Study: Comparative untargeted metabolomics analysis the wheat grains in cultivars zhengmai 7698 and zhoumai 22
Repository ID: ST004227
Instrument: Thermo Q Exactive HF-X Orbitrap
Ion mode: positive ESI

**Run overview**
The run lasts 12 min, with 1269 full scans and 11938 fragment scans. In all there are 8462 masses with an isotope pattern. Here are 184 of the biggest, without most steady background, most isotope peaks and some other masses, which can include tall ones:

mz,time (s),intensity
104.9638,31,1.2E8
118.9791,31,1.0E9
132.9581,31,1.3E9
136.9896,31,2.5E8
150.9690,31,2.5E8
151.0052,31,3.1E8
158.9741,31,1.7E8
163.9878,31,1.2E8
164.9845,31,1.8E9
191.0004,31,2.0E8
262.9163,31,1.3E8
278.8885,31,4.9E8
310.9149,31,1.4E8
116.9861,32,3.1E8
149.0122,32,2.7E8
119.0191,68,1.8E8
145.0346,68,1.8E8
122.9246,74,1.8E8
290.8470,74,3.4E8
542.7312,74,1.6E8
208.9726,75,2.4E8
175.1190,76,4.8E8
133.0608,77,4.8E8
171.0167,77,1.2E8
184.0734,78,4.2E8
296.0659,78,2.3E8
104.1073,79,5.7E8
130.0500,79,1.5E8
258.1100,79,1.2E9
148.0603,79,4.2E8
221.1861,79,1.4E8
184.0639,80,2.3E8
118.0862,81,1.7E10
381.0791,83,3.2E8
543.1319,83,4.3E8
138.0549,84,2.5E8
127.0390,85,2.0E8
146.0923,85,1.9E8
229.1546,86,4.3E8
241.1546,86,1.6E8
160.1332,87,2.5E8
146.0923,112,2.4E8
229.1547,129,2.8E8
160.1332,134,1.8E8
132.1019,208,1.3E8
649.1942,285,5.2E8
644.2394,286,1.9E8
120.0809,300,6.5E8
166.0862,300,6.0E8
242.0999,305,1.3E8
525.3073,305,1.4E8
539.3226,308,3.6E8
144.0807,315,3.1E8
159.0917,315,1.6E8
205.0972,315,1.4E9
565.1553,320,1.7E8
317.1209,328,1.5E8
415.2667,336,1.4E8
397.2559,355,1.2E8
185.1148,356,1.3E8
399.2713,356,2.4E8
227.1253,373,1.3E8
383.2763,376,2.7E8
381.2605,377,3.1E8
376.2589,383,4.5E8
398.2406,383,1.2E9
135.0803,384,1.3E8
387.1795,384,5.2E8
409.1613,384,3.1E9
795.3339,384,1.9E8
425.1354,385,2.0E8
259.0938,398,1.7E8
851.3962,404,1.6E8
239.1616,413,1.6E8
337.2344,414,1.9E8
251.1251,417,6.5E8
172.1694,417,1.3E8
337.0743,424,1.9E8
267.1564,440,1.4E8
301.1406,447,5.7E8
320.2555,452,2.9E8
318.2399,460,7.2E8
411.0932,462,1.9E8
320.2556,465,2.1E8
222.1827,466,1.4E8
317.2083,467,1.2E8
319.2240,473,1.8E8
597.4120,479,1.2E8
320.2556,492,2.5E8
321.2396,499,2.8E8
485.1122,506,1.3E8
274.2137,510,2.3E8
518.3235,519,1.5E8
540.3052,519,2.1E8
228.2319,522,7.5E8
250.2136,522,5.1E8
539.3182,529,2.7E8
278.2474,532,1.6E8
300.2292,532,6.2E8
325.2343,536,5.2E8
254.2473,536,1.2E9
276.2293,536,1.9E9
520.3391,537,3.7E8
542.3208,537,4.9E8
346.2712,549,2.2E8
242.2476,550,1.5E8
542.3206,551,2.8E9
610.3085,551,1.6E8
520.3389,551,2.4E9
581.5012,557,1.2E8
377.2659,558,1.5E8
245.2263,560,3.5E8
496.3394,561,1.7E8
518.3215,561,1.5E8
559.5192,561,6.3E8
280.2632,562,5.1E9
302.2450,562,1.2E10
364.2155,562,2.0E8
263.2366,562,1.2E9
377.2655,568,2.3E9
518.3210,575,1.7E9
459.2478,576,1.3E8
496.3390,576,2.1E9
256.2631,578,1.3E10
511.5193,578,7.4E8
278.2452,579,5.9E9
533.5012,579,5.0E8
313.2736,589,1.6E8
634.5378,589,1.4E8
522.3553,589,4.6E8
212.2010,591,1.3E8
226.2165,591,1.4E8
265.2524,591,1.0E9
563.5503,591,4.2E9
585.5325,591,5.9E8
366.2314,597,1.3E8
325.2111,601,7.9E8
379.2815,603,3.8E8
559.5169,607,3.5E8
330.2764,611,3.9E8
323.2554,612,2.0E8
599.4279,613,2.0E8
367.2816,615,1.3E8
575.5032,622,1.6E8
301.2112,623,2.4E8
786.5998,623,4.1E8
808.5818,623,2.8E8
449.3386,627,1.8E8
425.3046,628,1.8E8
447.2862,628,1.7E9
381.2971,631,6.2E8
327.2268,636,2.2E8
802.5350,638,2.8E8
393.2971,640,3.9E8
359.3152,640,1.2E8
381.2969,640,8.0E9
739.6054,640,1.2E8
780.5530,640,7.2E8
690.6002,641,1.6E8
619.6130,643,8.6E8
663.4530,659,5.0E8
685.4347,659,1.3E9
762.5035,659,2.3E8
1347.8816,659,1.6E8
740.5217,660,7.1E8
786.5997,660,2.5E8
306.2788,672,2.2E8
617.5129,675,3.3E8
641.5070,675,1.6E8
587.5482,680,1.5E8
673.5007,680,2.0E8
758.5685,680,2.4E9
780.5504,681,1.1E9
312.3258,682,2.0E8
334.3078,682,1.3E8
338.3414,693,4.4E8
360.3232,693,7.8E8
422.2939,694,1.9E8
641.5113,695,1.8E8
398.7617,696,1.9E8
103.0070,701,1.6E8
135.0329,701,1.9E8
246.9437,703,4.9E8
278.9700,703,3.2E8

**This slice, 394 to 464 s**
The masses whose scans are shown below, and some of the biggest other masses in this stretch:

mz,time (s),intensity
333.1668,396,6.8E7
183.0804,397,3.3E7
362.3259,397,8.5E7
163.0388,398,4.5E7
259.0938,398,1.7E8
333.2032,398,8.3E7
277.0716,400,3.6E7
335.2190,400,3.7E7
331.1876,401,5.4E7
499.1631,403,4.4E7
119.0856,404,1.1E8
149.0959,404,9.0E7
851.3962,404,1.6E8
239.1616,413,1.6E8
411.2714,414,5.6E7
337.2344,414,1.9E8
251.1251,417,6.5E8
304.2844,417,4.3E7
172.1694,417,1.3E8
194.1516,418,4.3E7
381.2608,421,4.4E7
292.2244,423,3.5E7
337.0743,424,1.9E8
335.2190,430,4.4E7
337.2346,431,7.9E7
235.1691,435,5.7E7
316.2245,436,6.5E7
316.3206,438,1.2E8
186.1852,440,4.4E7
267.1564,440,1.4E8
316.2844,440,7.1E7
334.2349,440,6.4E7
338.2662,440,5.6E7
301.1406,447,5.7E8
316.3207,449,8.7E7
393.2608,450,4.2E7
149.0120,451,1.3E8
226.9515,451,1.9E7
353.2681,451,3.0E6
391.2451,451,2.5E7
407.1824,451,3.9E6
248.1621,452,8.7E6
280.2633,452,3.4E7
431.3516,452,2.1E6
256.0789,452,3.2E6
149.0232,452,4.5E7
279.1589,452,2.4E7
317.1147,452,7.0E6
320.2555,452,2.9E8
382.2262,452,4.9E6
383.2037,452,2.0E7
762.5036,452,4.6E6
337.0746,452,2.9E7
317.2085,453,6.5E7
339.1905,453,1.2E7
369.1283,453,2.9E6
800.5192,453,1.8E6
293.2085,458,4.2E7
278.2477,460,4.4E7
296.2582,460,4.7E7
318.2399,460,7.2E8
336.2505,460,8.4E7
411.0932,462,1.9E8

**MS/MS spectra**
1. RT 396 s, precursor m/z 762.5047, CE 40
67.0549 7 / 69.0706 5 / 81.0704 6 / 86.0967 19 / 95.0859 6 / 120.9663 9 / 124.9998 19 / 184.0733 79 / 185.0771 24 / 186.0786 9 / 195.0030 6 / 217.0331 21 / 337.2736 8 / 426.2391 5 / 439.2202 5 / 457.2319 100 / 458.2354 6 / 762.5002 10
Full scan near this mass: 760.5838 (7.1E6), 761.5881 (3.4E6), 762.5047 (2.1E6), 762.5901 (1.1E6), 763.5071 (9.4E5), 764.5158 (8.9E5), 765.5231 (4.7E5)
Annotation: Assigned ions: 457.2319 C21H39NaO7P+, 86.0967 C5H12N+. Ion formula probably C41H74NNaO8P+.

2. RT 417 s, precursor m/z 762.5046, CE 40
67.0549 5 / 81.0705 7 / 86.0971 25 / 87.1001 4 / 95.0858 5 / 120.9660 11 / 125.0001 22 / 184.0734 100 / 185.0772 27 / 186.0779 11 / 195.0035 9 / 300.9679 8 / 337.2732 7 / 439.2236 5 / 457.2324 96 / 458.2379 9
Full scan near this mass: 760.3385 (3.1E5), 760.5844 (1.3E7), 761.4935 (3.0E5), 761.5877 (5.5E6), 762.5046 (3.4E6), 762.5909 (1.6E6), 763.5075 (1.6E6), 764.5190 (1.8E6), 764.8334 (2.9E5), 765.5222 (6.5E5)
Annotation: Ion formula probably C41H74NNaO8P+.

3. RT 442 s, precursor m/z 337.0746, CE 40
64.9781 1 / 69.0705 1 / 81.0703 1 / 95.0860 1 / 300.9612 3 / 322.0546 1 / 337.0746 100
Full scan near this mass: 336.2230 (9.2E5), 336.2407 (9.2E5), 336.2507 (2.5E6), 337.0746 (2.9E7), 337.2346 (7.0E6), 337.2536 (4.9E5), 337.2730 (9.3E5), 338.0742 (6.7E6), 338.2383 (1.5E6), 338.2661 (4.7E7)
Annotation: Small ions: 95.0860 C7H11+, 81.0703 C6H9+, 69.0705 C5H9+.

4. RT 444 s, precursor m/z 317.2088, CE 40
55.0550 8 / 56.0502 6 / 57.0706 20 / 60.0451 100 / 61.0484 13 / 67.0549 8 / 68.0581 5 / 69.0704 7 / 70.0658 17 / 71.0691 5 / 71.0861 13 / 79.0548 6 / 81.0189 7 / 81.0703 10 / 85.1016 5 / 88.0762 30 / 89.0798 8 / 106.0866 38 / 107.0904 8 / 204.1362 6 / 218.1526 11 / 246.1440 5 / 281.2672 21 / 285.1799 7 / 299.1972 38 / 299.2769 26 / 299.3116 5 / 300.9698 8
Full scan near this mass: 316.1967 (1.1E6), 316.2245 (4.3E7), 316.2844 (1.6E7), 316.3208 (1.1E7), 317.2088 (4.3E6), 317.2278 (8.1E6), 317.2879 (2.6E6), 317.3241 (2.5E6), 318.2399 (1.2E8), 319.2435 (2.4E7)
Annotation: Small ions: 106.0866 C4H12NO2+, 88.0762 C4H10NO+, 70.0658 C4H8N+, 60.0451 C2H6NO+, 57.0706 C4H9+. The spectrum may be mixed.

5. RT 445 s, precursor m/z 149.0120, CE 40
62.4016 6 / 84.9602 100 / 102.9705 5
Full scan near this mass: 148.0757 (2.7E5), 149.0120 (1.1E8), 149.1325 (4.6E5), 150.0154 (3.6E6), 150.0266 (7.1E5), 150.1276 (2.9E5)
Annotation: Likely calcium adduct ion: CaC3H9O4+.

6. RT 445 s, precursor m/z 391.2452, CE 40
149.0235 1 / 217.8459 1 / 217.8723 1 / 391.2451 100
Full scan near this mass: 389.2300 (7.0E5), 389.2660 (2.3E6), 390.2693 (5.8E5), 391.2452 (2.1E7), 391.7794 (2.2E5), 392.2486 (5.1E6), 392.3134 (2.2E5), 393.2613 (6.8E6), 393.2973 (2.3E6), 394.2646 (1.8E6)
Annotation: Ion formula probably C21H36NaO5+. A better scan would help confirm this.

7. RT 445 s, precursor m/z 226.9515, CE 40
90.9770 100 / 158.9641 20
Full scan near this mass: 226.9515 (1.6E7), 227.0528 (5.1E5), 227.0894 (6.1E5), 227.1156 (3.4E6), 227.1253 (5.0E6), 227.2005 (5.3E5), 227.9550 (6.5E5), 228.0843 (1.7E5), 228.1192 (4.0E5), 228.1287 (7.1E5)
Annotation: Reads as salt cluster ion. A better scan would help confirm this.

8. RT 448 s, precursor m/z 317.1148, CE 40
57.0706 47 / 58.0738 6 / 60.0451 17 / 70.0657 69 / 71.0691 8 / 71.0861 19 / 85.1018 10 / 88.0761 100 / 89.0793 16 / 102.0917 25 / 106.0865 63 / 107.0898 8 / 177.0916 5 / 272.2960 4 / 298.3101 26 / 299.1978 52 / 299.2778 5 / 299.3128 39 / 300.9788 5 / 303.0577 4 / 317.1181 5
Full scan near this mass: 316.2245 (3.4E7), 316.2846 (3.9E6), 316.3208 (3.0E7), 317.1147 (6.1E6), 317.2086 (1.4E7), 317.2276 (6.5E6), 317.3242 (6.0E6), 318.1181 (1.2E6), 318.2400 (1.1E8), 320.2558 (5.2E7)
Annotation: Small ions: 106.0865 C4H12NO2+, 102.0917 C5H12NO+, 88.0761 C4H10NO+, 70.0657 C4H8N+, 57.0706 C4H9+. Formula candidates: C16H17N2O5+ 0.08. The spectrum may be mixed.

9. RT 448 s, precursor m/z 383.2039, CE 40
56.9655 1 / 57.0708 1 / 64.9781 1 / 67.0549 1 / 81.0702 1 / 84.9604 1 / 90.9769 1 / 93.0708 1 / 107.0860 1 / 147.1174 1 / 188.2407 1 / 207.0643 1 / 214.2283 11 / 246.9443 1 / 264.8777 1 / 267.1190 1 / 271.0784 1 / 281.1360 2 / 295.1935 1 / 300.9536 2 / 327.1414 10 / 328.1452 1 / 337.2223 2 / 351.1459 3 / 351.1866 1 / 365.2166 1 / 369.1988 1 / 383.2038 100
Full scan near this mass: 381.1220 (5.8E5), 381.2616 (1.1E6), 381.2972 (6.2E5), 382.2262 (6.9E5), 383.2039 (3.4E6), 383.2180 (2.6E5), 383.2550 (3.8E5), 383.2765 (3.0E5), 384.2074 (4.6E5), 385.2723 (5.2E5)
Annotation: Losses from the precursor: C4H8 to 327.1414. Fragment formulas: 327.1414 C14H24NaO7+, 281.1360 C13H22NaO5+, 271.0784 C10H16NaO7+, 107.0860 C8H11+. Ion formula probably C18H32NaO7+.

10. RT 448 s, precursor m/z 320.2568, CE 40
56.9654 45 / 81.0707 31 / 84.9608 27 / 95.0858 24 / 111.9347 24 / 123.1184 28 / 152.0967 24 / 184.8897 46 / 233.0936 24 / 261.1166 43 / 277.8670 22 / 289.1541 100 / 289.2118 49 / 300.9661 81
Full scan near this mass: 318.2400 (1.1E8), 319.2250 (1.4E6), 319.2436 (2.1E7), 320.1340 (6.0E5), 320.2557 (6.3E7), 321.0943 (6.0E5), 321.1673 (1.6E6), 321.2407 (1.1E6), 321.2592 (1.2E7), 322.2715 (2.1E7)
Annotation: Small ions: 95.0858 C7H11+, 81.0707 C6H9+.

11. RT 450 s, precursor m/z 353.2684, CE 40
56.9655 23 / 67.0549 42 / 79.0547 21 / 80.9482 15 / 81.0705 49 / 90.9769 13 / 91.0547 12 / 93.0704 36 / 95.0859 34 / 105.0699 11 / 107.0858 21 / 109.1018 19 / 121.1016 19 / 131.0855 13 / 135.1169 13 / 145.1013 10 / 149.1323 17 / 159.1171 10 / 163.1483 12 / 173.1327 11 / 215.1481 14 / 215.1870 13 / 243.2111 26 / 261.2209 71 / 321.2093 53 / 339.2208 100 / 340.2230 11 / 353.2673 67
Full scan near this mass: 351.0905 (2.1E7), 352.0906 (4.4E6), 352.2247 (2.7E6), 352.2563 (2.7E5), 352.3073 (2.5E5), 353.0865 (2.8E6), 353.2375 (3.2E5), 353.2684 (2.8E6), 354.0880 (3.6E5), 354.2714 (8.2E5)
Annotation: Assigned product ions: 261.2209 C18H29O+, 93.0704 C7H9+, 81.0705 C6H9+, 67.0549 C5H7+. Ion formula probably C21H37O4+. The spectrum may be mixed.

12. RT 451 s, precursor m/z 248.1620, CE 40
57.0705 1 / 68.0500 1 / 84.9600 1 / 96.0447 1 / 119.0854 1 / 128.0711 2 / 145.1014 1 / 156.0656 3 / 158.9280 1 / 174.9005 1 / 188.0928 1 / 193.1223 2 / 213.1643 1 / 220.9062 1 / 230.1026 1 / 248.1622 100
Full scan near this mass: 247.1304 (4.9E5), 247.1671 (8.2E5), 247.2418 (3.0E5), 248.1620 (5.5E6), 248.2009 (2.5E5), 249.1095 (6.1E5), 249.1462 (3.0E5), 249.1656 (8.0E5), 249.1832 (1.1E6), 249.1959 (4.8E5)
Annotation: Small ions: 128.0711 C6H10NO2+, 96.0447 C5H6NO+, 68.0500 C4H6N+, 57.0705 C4H9+.

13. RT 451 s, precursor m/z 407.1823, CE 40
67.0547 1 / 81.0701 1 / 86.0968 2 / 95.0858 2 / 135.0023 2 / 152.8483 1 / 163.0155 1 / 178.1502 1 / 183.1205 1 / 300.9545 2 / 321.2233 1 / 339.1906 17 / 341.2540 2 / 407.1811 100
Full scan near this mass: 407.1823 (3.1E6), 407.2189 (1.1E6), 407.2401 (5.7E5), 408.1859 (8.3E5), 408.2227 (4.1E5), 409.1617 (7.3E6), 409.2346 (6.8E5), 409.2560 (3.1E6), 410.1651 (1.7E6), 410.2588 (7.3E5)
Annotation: Small ions: 95.0858 C7H11+, 86.0968 C5H12N+, 81.0701 C6H9+, 67.0547 C5H7+. Formula candidates: C21H31N2O2S2+ 0.11.

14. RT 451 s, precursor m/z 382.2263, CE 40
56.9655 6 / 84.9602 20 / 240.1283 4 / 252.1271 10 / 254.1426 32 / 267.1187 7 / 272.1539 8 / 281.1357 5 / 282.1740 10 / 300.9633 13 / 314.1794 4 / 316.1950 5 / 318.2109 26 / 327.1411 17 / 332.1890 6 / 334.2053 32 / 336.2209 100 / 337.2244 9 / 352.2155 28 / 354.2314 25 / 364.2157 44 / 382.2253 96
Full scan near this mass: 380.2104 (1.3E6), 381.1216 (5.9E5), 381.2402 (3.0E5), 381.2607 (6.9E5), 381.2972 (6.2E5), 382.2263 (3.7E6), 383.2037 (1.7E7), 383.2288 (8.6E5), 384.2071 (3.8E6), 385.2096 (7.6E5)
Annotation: Likely calcium adduct ion: CaC16H39N2O3Cl+.

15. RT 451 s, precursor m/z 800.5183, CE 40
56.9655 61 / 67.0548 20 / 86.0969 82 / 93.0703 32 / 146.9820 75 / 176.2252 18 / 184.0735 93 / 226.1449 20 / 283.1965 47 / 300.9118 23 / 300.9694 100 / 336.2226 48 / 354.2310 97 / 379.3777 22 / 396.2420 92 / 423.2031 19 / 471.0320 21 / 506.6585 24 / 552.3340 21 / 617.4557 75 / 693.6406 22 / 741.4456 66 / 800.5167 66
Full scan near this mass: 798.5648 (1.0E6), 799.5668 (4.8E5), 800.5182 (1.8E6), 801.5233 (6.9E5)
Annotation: Losses from the precursor: C3H9N to 741.4456. Small ions: 93.0703 C7H9+, 86.0969 C5H12N+, 67.0548 C5H7+.

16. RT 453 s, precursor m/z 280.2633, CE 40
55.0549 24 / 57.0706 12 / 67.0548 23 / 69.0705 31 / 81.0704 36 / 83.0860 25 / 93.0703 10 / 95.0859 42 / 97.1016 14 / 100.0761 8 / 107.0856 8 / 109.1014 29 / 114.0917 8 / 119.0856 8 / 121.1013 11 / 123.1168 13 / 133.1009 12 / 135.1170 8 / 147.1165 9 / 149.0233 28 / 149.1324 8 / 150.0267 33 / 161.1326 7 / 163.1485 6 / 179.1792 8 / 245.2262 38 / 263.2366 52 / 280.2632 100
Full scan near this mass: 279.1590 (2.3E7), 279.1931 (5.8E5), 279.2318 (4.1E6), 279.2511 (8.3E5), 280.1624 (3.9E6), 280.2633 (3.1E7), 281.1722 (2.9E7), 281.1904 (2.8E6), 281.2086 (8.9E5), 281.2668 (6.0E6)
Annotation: Losses from the precursor: NH3 to 263.2366, H2O + NH3 to 245.2262. Fragments: 263.2366 C18H31O+, 95.0859 C7H11+. Ion formula C18H34NO+; adduct and structure open. Class: Fatty Acyls.

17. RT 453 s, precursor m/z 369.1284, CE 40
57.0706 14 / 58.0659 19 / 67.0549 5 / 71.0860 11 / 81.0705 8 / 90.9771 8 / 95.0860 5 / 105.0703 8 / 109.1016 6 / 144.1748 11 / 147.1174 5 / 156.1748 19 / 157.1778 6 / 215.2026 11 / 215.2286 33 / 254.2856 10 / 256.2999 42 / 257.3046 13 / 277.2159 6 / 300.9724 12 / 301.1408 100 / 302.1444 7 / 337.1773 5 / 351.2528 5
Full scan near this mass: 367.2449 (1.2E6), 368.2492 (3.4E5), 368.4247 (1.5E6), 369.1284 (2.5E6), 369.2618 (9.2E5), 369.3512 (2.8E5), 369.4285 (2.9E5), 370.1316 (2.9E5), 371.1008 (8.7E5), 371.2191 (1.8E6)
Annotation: Small ions: 156.1748 C10H22N+, 144.1748 C9H22N+, 71.0860 C5H11+, 58.0659 C3H8N+, 57.0706 C4H9+. The spectrum may be mixed.

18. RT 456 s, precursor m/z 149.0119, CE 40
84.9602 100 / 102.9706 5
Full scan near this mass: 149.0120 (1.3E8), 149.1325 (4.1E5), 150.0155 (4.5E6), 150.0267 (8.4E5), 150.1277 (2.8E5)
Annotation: Likely calcium adduct ion: CaC3H9O4+.

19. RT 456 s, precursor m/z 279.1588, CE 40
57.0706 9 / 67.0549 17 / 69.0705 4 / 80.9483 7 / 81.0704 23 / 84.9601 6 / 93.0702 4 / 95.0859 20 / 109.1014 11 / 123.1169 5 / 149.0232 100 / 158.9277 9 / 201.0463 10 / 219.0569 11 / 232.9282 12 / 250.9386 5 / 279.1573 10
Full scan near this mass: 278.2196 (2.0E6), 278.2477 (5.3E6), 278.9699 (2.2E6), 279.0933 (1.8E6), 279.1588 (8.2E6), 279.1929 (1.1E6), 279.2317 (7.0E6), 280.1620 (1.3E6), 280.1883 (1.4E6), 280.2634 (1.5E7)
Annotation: C16H23O4+; most likely C16H22O4 as [M+H]+. No structure assigned. Class: Benzene and substituted derivatives. The spectrum may be mixed.

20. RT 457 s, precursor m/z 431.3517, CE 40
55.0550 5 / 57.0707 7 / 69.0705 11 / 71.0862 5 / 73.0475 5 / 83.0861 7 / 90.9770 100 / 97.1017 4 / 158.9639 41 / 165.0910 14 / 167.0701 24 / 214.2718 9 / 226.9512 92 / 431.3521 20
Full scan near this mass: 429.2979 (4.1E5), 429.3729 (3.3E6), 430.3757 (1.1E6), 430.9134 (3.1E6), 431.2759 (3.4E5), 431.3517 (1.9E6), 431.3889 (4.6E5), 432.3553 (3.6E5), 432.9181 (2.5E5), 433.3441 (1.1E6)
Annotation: Small ions: 83.0861 C6H11+, 69.0705 C5H9+, 57.0707 C4H9+, 55.0550 C4H7+. The spectrum may be mixed.

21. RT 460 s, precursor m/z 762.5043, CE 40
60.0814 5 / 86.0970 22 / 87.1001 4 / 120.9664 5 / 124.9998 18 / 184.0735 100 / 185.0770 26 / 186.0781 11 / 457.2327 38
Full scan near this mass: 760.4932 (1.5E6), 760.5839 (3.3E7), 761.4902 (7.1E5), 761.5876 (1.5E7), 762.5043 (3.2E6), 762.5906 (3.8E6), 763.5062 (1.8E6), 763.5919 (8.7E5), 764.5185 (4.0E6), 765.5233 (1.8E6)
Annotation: Fragment formulas: 457.2327 C21H39NaO7P+, 86.0970 C5H12N+, 60.0814 C3H10N+. Ion formula probably C41H74NNaO8P+. The spectrum may be mixed.

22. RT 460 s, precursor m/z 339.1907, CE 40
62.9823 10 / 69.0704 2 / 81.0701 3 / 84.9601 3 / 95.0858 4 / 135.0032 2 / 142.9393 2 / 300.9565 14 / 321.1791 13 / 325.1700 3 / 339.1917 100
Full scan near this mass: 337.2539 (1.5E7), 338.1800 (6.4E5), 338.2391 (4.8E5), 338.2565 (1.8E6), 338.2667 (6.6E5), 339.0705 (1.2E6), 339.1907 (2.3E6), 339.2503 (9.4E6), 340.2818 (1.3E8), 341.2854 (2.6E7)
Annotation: Small ions: 95.0858 C7H11+, 81.0701 C6H9+, 69.0704 C5H9+. The spectrum may be mixed.

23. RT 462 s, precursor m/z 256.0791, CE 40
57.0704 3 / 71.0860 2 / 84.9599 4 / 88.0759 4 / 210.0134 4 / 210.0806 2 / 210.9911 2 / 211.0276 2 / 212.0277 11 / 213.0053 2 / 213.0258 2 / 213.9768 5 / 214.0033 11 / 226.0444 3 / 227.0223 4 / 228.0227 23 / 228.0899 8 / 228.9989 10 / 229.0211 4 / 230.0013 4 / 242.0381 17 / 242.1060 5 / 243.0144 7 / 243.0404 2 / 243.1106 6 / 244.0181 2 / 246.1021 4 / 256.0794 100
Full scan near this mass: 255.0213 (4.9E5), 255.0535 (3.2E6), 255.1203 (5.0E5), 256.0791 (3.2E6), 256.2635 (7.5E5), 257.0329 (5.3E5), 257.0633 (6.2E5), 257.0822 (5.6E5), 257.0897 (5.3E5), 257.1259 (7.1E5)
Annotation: Small ions: 88.0759 C4H10NO+, 71.0860 C5H11+, 57.0704 C4H9+.

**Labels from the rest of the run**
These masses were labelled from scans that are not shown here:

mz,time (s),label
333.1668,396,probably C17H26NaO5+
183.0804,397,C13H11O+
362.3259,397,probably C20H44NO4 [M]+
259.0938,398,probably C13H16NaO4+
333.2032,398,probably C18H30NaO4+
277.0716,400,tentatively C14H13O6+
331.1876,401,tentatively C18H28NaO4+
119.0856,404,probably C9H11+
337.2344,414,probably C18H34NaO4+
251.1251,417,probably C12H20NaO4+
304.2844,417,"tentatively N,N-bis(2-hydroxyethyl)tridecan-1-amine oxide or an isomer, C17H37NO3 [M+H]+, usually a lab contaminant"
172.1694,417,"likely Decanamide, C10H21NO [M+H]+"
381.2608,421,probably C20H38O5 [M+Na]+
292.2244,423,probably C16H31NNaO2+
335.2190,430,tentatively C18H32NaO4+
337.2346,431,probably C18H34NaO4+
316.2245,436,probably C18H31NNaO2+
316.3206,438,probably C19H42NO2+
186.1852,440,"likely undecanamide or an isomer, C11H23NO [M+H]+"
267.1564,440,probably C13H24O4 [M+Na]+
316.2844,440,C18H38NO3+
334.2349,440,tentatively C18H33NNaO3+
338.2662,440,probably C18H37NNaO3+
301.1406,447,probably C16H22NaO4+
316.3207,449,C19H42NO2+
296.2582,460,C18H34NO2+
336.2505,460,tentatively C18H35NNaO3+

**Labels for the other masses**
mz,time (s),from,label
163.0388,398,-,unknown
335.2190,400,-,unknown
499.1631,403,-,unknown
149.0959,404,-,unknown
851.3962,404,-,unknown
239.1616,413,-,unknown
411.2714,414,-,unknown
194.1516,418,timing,probably [M+Na]+ of the molecule that gives 172.1694 (likely Decanamide)
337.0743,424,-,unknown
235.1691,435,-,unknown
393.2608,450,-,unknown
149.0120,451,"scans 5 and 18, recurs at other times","probably a calcium adduct ion (perhaps background, or a peak's tail)"
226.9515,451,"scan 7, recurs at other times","probably a salt cluster ion (perhaps background, or a peak's tail)"
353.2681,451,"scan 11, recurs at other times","tentatively C21H37O4+ (the spectrum may be mixed) (perhaps background, or a peak's tail)"
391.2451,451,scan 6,tentatively C21H36NaO5+
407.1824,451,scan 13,unknown
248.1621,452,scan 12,unknown
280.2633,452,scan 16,C18H34NO+
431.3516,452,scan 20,unknown
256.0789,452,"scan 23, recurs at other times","unknown (perhaps background, or a peak's tail)"
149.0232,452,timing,probably an in-source fragment of the molecule that gives 391.2451 (tentatively C21H36NaO5+)
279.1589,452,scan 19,probably C16H22O4 [M+H]+ (the spectrum may be mixed)
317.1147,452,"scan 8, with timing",probably [M+K]+ of the molecule that gives 279.1589 (C16H22O4)
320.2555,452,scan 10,unknown
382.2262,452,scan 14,probably a calcium adduct ion
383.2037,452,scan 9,tentatively C18H32NaO7+
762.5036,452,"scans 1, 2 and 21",tentatively C41H74NNaO8P+
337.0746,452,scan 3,unknown
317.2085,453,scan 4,unknown
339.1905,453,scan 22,unknown
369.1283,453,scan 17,unknown
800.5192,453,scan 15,unknown
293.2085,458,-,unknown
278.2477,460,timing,probably [M+H-H2O]+ of the molecule that gives 296.2582 (C18H33NO2)
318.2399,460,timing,probably [M+Na]+ of the molecule that gives 296.2582 (C18H33NO2)
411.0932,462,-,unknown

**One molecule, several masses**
- At 417 s, 2 masses probably come from one molecule, likely Decanamide (C10H21NO): 172.1694 [M+H]+ and 194.1516 [M+Na]+.
- At 452 s, 2 masses probably come from one molecule, C16H22O4: 279.1589 [M+H]+ and 317.1147 [M+K]+.
- At 460 s, 3 masses probably come from one molecule, C18H33NO2: 296.2582 [M+H]+, 318.2399 [M+Na]+ and 278.2477 [M+H-H2O]+.